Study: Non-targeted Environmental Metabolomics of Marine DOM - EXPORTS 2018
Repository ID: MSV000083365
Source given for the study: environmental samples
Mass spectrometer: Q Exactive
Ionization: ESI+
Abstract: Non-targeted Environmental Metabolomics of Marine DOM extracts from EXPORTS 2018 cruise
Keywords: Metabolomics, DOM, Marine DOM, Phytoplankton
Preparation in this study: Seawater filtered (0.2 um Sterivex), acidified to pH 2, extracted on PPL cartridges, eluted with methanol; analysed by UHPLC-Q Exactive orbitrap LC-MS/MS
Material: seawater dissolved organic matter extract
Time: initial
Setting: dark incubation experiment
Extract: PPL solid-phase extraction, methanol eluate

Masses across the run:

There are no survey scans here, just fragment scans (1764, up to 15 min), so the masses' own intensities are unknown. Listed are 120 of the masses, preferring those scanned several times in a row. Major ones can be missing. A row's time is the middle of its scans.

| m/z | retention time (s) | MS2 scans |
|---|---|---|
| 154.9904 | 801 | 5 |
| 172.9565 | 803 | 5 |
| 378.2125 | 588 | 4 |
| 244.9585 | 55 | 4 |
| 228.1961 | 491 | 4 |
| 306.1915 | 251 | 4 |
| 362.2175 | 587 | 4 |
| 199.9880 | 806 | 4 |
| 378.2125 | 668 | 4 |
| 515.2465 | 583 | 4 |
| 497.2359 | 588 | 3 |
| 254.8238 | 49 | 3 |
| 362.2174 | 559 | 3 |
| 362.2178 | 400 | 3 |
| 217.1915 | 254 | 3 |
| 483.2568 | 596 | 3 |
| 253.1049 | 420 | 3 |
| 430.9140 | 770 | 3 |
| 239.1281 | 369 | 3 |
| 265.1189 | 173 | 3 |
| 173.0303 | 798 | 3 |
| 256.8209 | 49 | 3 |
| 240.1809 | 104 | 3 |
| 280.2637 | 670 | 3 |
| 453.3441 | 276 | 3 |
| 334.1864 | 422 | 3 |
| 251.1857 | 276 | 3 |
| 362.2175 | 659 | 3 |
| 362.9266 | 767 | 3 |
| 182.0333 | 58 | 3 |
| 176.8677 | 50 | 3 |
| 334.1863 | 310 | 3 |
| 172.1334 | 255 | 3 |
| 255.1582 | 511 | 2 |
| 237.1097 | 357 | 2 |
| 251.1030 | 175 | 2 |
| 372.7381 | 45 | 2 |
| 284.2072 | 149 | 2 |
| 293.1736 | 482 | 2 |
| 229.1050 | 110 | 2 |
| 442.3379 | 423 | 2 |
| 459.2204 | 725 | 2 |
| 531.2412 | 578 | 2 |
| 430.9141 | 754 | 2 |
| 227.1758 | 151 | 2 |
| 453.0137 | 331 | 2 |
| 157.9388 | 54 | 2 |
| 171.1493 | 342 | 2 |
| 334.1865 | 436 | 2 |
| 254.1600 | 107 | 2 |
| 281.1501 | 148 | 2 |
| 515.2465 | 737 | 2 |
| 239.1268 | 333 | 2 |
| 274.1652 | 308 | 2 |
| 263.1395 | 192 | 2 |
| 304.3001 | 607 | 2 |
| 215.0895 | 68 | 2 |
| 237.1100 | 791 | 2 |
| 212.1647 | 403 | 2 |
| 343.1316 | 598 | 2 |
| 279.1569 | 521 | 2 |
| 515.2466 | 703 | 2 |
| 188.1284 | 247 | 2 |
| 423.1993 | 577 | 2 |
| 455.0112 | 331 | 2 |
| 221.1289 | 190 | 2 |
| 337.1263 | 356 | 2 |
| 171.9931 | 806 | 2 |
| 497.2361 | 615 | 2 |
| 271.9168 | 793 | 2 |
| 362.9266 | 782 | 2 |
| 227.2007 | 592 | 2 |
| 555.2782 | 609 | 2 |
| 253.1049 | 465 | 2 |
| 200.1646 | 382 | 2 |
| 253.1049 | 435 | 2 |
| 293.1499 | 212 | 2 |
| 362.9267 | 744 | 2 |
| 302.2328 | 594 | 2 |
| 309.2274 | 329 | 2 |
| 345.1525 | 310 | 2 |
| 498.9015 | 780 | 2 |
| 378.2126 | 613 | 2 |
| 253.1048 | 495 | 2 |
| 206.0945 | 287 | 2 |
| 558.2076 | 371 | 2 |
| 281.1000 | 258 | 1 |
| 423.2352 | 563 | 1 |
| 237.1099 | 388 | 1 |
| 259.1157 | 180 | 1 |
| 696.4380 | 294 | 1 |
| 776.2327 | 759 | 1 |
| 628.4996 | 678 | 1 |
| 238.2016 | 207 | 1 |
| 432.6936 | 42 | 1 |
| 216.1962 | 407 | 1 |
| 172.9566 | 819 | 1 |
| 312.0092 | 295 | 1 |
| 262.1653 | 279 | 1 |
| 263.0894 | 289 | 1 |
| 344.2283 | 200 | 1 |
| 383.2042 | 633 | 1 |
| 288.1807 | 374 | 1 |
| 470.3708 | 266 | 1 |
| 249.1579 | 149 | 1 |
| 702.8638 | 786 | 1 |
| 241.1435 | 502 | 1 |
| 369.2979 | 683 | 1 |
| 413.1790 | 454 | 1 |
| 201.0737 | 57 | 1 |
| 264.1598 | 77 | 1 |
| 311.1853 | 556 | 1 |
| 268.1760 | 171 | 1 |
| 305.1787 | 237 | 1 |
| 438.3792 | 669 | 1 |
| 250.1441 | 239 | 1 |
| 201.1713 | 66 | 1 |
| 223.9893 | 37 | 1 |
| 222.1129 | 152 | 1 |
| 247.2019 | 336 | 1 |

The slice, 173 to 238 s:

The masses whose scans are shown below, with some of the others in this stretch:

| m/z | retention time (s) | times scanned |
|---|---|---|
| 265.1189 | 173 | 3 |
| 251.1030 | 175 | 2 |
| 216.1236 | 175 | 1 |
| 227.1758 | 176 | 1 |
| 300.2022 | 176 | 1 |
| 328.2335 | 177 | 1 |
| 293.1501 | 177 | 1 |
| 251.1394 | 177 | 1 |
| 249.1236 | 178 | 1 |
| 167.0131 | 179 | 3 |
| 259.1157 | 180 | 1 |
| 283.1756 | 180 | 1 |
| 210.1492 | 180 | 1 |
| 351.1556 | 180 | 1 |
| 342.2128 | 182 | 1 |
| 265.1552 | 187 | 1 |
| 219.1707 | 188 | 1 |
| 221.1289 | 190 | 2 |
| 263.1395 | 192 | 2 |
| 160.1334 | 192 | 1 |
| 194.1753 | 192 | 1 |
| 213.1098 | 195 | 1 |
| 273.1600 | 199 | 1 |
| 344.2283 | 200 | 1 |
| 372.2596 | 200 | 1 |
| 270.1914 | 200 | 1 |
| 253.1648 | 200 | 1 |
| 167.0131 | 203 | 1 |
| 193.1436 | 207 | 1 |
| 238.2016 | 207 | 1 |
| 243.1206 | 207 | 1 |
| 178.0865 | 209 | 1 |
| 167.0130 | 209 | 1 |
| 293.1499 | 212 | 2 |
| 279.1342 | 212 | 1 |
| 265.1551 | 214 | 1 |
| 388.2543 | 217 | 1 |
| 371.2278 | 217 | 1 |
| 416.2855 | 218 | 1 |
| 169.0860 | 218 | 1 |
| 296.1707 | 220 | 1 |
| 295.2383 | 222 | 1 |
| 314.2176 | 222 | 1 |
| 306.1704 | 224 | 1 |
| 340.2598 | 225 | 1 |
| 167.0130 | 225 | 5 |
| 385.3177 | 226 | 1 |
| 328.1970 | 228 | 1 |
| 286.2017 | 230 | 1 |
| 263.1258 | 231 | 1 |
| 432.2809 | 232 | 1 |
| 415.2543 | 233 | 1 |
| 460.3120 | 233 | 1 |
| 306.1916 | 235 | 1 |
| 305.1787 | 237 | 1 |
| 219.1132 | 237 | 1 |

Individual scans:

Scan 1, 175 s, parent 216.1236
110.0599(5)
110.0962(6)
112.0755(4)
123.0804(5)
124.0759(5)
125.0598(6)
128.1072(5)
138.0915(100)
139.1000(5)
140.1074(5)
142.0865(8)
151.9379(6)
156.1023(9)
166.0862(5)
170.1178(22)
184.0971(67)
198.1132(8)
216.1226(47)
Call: Ion C10H18NO4+, likely [M+H]+ of C10H17NO4; structure open. Confidence 0.96.
Assigned peaks: 110.0599 = C6H8NO+ | 110.0962 = C7H12N+ | 124.0759 = C7H10NO+ (loss of C3H8O3) | 125.0598 = C7H9O2+ (loss of C3H9NO2) | 128.1072 = C7H14NO+ (loss of C3H4O3) | 138.0915 = C8H12NO+ (loss of C2H6O3) | 140.1074 = C8H14NO+ (loss of C2H4O3) | 142.0865 = C7H12NO2+ (loss of C3H6O2) | 156.1023 = C8H14NO2+ (loss of C2H4O2) | 166.0862 = C9H12NO2+ | 170.1178 = C9H16NO2+ (loss of CH2O2) | 184.0971 = C9H14NO3+ (loss of CH4O) | 198.1132 = C10H16NO3+ (loss of H2O) | 216.1226 = precursor

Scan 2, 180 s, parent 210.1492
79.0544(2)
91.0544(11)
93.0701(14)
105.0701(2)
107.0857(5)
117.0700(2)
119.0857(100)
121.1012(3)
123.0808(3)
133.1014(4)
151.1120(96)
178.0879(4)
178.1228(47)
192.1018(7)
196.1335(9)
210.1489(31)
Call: Ion formula C12H20NO2+; adduct and structure open. Confidence 1.00.
Assigned peaks: 91.0544 = C7H7+ | 93.0701 = C7H9+ | 107.0857 = C8H11+ | 119.0857 = C9H11+ (loss of C3H9NO2) | 151.1120 = C10H15O+ (loss of C2H5NO) | 178.1228 = C11H16NO+ (loss of CH4O) | 196.1335 = C11H18NO2+ (loss of CH2) | 210.1489 = precursor

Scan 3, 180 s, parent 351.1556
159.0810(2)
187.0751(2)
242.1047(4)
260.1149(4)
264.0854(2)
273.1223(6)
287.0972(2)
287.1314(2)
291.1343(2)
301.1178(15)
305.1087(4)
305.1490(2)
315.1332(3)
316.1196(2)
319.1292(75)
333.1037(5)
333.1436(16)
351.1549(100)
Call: Ion C17H23N2O6+, likely [M+H]+ of C17H22N2O6; structure open. Confidence 0.86.
Assigned peaks: 301.1178 = C16H17N2O4+ | 319.1292 = C16H19N2O5+ (loss of CH4O) | 333.1436 = C17H21N2O5+ (loss of H2O) | 351.1549 = precursor

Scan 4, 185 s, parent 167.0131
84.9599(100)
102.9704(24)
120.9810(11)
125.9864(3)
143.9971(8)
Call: Likely inorganic or metal-containing ion. Confidence 0.80.

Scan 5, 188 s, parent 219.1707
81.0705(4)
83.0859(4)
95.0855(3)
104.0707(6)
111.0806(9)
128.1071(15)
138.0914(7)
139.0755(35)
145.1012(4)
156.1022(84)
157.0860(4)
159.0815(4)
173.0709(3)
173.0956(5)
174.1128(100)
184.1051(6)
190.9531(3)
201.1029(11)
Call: Ion C10H23N2O3+, likely [M+NH4]+ of C10H19NO3; structure open. Confidence 0.85.
Assigned peaks: 83.0859 = C6H11+ | 104.0707 = C4H10NO2+ | 111.0806 = C7H11O+ | 128.1071 = C7H14NO+ (loss of C3H9NO2) | 138.0914 = C8H12NO+ | 156.1022 = C8H14NO2+ | 174.1128 = C8H16NO3+ (loss of C2H7N)

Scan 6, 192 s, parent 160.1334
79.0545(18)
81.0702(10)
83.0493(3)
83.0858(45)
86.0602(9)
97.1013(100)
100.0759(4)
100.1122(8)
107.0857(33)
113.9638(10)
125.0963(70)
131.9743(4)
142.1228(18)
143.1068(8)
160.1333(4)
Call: Ion formula C8H18NO2+; adduct and structure open. Confidence 1.00.
Assigned peaks: 79.0545 = C6H7+ | 81.0702 = C6H9+ | 83.0858 = C6H11+ (loss of C2H7NO2) | 86.0602 = C4H8NO+ (loss of C4H10O) | 97.1013 = C7H13+ (loss of CH5NO2) | 100.1122 = C6H14N+ (loss of C2H4O2) | 107.0857 = C8H11+ (loss of 2 H2O + NH3) | 125.0963 = C8H13O+ (loss of H2O + NH3) | 142.1228 = C8H16NO+ (loss of H2O) | 143.1068 = C8H15O2+ (loss of NH3) | 160.1333 = precursor

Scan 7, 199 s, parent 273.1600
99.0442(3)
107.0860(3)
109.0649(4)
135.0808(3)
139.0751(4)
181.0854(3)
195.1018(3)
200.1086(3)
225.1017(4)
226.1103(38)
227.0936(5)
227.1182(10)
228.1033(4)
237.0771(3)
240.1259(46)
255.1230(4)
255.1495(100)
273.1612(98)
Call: Ion C16H21N2O2+, likely [M+H]+ of C16H20N2O2; structure open. Confidence 0.93.
Assigned peaks: 226.1103 = C14H14N2O+• | 227.1182 = C14H15N2O+ (loss of C2H6O) | 240.1259 = C15H16N2O+• | 255.1495 = C16H19N2O+ (loss of H2O) | 273.1612 = precursor

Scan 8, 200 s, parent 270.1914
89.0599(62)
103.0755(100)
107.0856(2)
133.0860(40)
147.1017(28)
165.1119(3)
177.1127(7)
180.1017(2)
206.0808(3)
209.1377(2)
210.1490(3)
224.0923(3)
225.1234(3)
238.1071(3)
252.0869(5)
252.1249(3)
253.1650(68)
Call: 2,5,8,11,14-Pentaoxahexadecan-16-ol, COCCOCCOCCOCCOCCO; C11H24O6, [M+NH4]+. No standard was run. Confidence 0.95. Class: Organooxygen compounds.
Ranked candidates for C11H24O6 [M+NH4]+: 2,5,8,11,14-Pentaoxahexadecan-16-ol, COCCOCCOCCOCCOCCO, p=95% | other, p=5%
Assigned peaks: 89.0599 = C4H9O2+ | 103.0755 = C5H11O2+ (piece *CCOCCOC) | 133.0860 = C6H13O3+ | 147.1017 = C7H15O3+ (piece *CCOCCOCCOC) | 177.1127 = C8H17O4+ | 253.1650 = C11H25O6+ (loss of NH3)

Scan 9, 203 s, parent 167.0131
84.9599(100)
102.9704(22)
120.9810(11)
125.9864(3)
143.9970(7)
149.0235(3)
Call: Likely inorganic or metal-containing ion. Confidence 0.80.

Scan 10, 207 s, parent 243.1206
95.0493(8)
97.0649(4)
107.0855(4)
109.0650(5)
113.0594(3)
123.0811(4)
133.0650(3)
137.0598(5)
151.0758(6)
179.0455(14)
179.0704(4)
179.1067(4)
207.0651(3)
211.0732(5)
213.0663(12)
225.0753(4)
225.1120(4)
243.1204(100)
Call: Low-mass fragments fit 107.0855 C8H11+. No formula scored well. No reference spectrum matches.

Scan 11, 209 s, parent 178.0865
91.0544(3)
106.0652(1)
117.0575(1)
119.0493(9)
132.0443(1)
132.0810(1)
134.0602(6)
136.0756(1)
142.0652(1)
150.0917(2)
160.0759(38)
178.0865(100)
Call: Ion formula C10H12NO2+; adduct and structure open. Confidence 1.00.
Ranked candidates for C10H11NO2 [M+H]+: 2-oxo-N-(p-tolyl)propanamide, CC(=O)C(=O)Nc1ccc(C)cc1, p=6% | 5-Hydroxytryptophol, OCCc1c[nH]c2ccc(O)cc12, p=5% | other, p=89%
Assigned peaks: 91.0544 = C7H7+ (loss of C3H5NO2) | 119.0493 = C8H7O+ (loss of C2H5NO) | 134.0602 = C8H8NO+ (loss of C2H4O) | 150.0917 = C9H12NO+ (loss of CO) | 160.0759 = C10H10NO+ (loss of H2O) | 178.0865 = precursor

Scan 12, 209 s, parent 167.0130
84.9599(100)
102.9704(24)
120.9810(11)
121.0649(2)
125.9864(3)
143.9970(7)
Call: Likely inorganic or metal-containing ion. Confidence 0.80.

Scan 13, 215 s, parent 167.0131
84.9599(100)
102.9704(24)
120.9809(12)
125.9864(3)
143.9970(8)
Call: Likely inorganic or metal-containing ion. Confidence 0.80.

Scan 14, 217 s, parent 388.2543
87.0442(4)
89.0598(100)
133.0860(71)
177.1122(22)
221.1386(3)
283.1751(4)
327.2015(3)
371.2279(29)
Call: Octaethylene glycol, OCCOCCOCCOCCOCCOCCOCCOCCO; C16H34O9, [M+NH4]+. No standard was run. Confidence 0.91. Class: Organooxygen compounds.
Ranked candidates for C16H34O9 [M+NH4]+: Octaethylene glycol, OCCOCCOCCOCCOCCOCCOCCOCCO, p=91% | other, p=9%
Assigned peaks: 89.0598 = C4H9O2+ (piece *CCOCCO) | 133.0860 = C6H13O3+ (piece *CCOCCOCCO) | 177.1122 = C8H17O4+ (piece *CCOCCOCCOCCO) | 371.2279 = C16H35O9+ (loss of NH3)

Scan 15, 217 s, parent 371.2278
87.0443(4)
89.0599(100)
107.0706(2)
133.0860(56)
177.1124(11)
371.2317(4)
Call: Appears at about the same time as scan 14, and together they fit one molecule, C16H34O9, as [M+NH4]+ there and [M+H]+ here. The ion is then C16H35O9+.
Assigned peaks: 89.0599 = C4H9O2+ | 133.0860 = C6H13O3+ | 177.1124 = C8H17O4+ | 371.2317 = precursor

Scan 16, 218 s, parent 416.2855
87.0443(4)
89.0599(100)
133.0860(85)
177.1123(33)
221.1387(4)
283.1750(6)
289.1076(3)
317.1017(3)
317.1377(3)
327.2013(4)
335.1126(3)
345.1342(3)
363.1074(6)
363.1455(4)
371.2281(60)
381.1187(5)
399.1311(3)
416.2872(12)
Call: Ion C18H42NO9+, likely [M+NH4]+ of C18H38O9; structure open. Confidence 0.96. Class: Organooxygen compounds.
Assigned peaks: 89.0599 = C4H9O2+ | 133.0860 = C6H13O3+ | 177.1123 = C8H17O4+ | 221.1387 = C10H21O5+ | 283.1750 = C12H27O7+ | 327.2013 = C14H31O8+ (loss of C4H11NO) | 371.2281 = C16H35O9+ (loss of C2H7N) | 416.2872 = precursor

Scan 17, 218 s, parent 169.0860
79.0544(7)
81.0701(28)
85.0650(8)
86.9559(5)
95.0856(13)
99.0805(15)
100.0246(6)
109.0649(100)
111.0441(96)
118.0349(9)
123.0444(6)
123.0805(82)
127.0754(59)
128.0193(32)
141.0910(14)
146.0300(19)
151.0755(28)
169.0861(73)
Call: Ion formula C9H13O3+; adduct and structure open. Confidence 1.00.
Ranked candidates for C9H12O3 [M+H]+: 3-methyl-2-(3-oxobutyl)-2H-furan-5-one, CC(=O)CCC1OC(=O)C=C1C, p=18% | Epoxyoxophorone, CC1(C)CC(=O)C2OC2(C)C1=O, p=4% | 2-(3-oxobutyl)cyclopentane-1,3-dione, CC(=O)CCC1C(=O)CCC1=O, p=3% | CC(=O)CCC1=C(C)COC1=O (in silico), p=3% | other, p=72%
Assigned peaks: 79.0544 = C6H7+ (loss of C3H6O3) | 81.0701 = C6H9+ (loss of C3H4O3) | 85.0650 = C5H9O+ (loss of C4H4O2) | 95.0856 = C7H11+ (loss of C2H2O3) | 99.0805 = C6H11O+ (loss of C3H2O2) | 109.0649 = C7H9O+ (loss of C2H4O2) | 111.0441 = C6H7O2+ (loss of C3H6O) | 123.0444 = C7H7O2+ (loss of C2H6O) | 127.0754 = C7H11O2+ (loss of C2H2O) | 141.0910 = C8H13O2+ (loss of CO) | 151.0755 = C9H11O2+ (loss of H2O) | 169.0861 = precursor

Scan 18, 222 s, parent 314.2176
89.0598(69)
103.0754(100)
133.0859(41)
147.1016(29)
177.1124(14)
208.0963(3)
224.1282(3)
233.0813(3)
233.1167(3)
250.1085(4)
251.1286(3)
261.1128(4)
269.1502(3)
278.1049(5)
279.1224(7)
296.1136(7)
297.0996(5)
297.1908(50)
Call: Ion C13H32NO7+, likely [M+NH4]+ of C13H28O7; structure open. Confidence 0.99.
Ranked candidates for C13H28O7 [M+NH4]+: hexaethylene glycol monomethyl ether, COCCOCCOCCOCCOCCOCCO, p=46% | other, p=54%
Assigned peaks: 89.0598 = C4H9O2+ | 103.0754 = C5H11O2+ | 133.0859 = C6H13O3+ | 147.1016 = C7H15O3+ | 297.1908 = C13H29O7+ (loss of NH3)

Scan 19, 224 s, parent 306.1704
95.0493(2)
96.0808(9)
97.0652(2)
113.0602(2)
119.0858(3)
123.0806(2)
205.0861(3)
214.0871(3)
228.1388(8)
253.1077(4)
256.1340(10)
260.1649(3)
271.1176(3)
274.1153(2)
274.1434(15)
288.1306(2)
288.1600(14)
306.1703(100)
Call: Ion C17H24NO4+, likely [M+H]+ of C17H23NO4; structure open. Confidence 0.85.
Assigned peaks: 95.0493 = C6H7O+ | 96.0808 = C6H10N+ | 97.0652 = C6H9O+ | 113.0602 = C6H9O2+ | 119.0858 = C9H11+ | 205.0861 = C12H13O3+ | 228.1388 = C15H18NO+ (loss of C2H6O3) | 256.1340 = C16H18NO2+ | 260.1649 = C16H22NO2+ (loss of CH2O2) | 274.1434 = C16H20NO3+ (loss of CH4O) | 288.1600 = C17H22NO3+ (loss of H2O) | 306.1703 = precursor

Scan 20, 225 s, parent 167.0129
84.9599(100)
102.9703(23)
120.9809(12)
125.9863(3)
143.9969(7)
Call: Likely inorganic or metal-containing ion. Confidence 0.80.

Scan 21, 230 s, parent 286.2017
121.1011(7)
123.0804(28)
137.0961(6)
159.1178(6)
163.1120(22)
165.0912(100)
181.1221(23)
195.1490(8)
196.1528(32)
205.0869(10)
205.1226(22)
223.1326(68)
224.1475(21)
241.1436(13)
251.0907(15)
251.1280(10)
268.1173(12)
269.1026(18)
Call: Best ion formula, uncertain: C15H28NO4+.

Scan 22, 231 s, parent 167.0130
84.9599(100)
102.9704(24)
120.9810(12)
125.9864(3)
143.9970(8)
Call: Likely inorganic or metal-containing ion. Confidence 0.80.

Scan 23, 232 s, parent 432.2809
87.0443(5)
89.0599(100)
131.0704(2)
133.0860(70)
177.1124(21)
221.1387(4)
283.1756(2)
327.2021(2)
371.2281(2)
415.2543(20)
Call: [M+NH4]+ of C18H38O10, probably Nonaethylene glycol, OCCOCCOCCOCCOCCOCCOCCOCCOCCO. Confidence 0.88. Class: Organooxygen compounds.
Ranked candidates for C18H38O10 [M+NH4]+: Nonaethylene glycol, OCCOCCOCCOCCOCCOCCOCCOCCOCCO, p=88% | other, p=12%
Assigned peaks: 87.0443 = C4H7O2+ | 89.0599 = C4H9O2+ (piece *CCOCCO) | 133.0860 = C6H13O3+ (piece *CCOCCOCCO) | 177.1124 = C8H17O4+ (piece *CCOCCOCCOCCO) | 415.2543 = C18H39O10+ (loss of NH3)

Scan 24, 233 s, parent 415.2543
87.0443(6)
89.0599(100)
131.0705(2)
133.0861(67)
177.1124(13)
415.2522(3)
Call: Appears at about the same time as scan 23, and the two masses fit one molecule, C18H38O10, as [M+NH4]+ there and [M+H]+ here. Level 3: C18H38O10 | [M+H]+ | Nonaethylene glycol or isomer | OCCOCCOCCOCCOCCOCCOCCOCCOCCO. Compound class: Organooxygen compounds.
Assigned peaks: 87.0443 = C4H7O2+ | 89.0599 = C4H9O2+ | 131.0705 = C6H11O3+ | 133.0861 = C6H13O3+ | 177.1124 = C8H17O4+ | 415.2522 = precursor

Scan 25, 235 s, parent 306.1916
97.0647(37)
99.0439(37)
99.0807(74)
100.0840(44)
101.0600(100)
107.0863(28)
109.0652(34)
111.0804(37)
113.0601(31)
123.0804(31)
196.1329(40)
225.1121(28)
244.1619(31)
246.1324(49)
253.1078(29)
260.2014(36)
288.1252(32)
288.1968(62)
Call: Best ion formula, uncertain: C14H28NO6+. Confidence 0.58.
Ranked candidates for C14H24O6 [M+NH4]+: CCOC1C(C2COC(C)(C)O2)OC2OC(C)(C)OC21, p=14% | other, p=86%
Assigned peaks: 97.0647 = C6H9O+ | 99.0439 = C5H7O2+ | 99.0807 = C6H11O+ | 101.0600 = C5H9O2+ | 107.0863 = C8H11+ | 109.0652 = C7H9O+ | 111.0804 = C7H11O+ | 113.0601 = C6H9O2+ | 196.1329 = C11H18NO2+ | 225.1121 = C12H17O4+

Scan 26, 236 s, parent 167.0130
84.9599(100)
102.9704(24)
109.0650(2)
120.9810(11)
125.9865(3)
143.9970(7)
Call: Likely inorganic or metal-containing ion. Confidence 0.80.

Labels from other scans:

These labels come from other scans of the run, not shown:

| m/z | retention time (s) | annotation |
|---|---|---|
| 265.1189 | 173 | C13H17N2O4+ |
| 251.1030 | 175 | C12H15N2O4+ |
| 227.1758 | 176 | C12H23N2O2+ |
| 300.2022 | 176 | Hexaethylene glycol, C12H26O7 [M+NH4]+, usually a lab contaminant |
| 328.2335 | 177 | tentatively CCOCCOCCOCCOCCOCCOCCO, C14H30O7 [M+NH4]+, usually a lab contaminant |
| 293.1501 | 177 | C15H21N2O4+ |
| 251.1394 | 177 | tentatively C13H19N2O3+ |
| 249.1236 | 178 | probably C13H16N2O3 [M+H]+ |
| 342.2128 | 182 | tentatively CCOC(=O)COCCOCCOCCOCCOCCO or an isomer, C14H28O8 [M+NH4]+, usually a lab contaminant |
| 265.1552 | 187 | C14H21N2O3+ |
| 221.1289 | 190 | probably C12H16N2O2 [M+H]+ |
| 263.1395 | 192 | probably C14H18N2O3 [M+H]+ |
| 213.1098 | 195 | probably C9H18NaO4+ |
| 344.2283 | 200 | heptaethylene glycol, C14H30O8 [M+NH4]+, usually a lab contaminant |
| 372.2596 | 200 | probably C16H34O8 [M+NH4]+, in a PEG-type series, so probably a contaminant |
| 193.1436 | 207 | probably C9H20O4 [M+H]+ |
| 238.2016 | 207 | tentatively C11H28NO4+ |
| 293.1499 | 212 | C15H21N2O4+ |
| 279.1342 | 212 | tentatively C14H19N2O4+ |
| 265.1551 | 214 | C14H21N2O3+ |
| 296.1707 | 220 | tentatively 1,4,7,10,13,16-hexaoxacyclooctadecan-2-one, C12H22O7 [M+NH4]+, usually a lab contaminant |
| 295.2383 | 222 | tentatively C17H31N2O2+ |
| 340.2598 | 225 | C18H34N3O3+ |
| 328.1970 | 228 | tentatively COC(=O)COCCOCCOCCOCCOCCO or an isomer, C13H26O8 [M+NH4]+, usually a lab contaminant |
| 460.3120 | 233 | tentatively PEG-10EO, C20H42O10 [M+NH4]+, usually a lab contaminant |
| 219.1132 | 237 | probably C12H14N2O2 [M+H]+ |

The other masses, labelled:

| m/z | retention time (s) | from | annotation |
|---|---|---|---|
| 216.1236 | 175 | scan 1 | probably C10H17NO4 [M+H]+ |
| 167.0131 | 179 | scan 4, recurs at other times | probably an inorganic or metal-containing ion (perhaps background, or a peak's tail) |
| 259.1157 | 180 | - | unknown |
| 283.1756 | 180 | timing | probably [M+H]+ of the molecule that gives 300.2022 (Hexaethylene glycol), usually a lab contaminant |
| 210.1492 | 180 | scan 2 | C12H20NO2+ |
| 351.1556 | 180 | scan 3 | probably C17H22N2O6 [M+H]+ |
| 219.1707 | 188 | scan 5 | probably C10H19NO3 [M+NH4]+ |
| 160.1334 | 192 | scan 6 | C8H18NO2+ |
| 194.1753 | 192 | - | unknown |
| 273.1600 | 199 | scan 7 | probably C16H20N2O2 [M+H]+ |
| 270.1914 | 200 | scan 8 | 2,5,8,11,14-Pentaoxahexadecan-16-ol, C11H24O6 [M+NH4]+, usually a lab contaminant |
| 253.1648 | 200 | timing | probably [M+H]+ of the molecule that gives 270.1914 (2,5,8,11,14-Pentaoxahexadecan-16-ol), usually a lab contaminant |
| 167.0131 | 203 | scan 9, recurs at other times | probably an inorganic or metal-containing ion (perhaps background, or a peak's tail) |
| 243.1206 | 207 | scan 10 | unknown |
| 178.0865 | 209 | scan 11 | C10H12NO2+ |
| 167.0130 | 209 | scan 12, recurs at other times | probably an inorganic or metal-containing ion (perhaps background, or a peak's tail) |
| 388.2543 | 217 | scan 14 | Octaethylene glycol, C16H34O9 [M+NH4]+, usually a lab contaminant |
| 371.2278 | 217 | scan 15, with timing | probably [M+H]+ of the molecule that gives 388.2543 (Octaethylene glycol), usually a lab contaminant |
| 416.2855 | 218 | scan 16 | probably C18H38O9 [M+NH4]+, in a PEG-type series, so probably a contaminant |
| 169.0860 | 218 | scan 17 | C9H13O3+ |
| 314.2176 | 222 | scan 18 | probably C13H28O7 [M+NH4]+ |
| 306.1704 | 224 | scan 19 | probably C17H23NO4 [M+H]+ |
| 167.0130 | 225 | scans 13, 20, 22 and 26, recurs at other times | probably an inorganic or metal-containing ion (perhaps background, or a peak's tail) |
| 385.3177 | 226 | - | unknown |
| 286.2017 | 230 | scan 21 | tentatively C15H28NO4+ |
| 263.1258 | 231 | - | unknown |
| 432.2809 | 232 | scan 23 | likely Nonaethylene glycol, C18H38O10 [M+NH4]+, usually a lab contaminant |
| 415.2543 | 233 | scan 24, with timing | probably [M+H]+ of the molecule that gives 432.2809 (likely Nonaethylene glycol), usually a lab contaminant |
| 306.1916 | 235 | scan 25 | tentatively C14H28NO6+ |
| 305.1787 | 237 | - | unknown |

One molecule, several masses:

- At 176 s, 2 masses probably come from one molecule, Hexaethylene glycol (C12H26O7), usually a lab contaminant: 300.2022 [M+NH4]+ and 283.1756 [M+H]+.
- At 200 s, 2 masses probably come from one molecule, 2,5,8,11,14-Pentaoxahexadecan-16-ol (C11H24O6), usually a lab contaminant: 270.1914 [M+NH4]+ and 253.1648 [M+H]+.
- At 217 s, 2 masses probably come from one molecule, Octaethylene glycol (C16H34O9), usually a lab contaminant: 388.2543 [M+NH4]+ and 371.2278 [M+H]+.
- At 232 s, 2 masses probably come from one molecule, likely Nonaethylene glycol (C18H38O10), usually a lab contaminant: 432.2809 [M+NH4]+ and 415.2543 [M+H]+.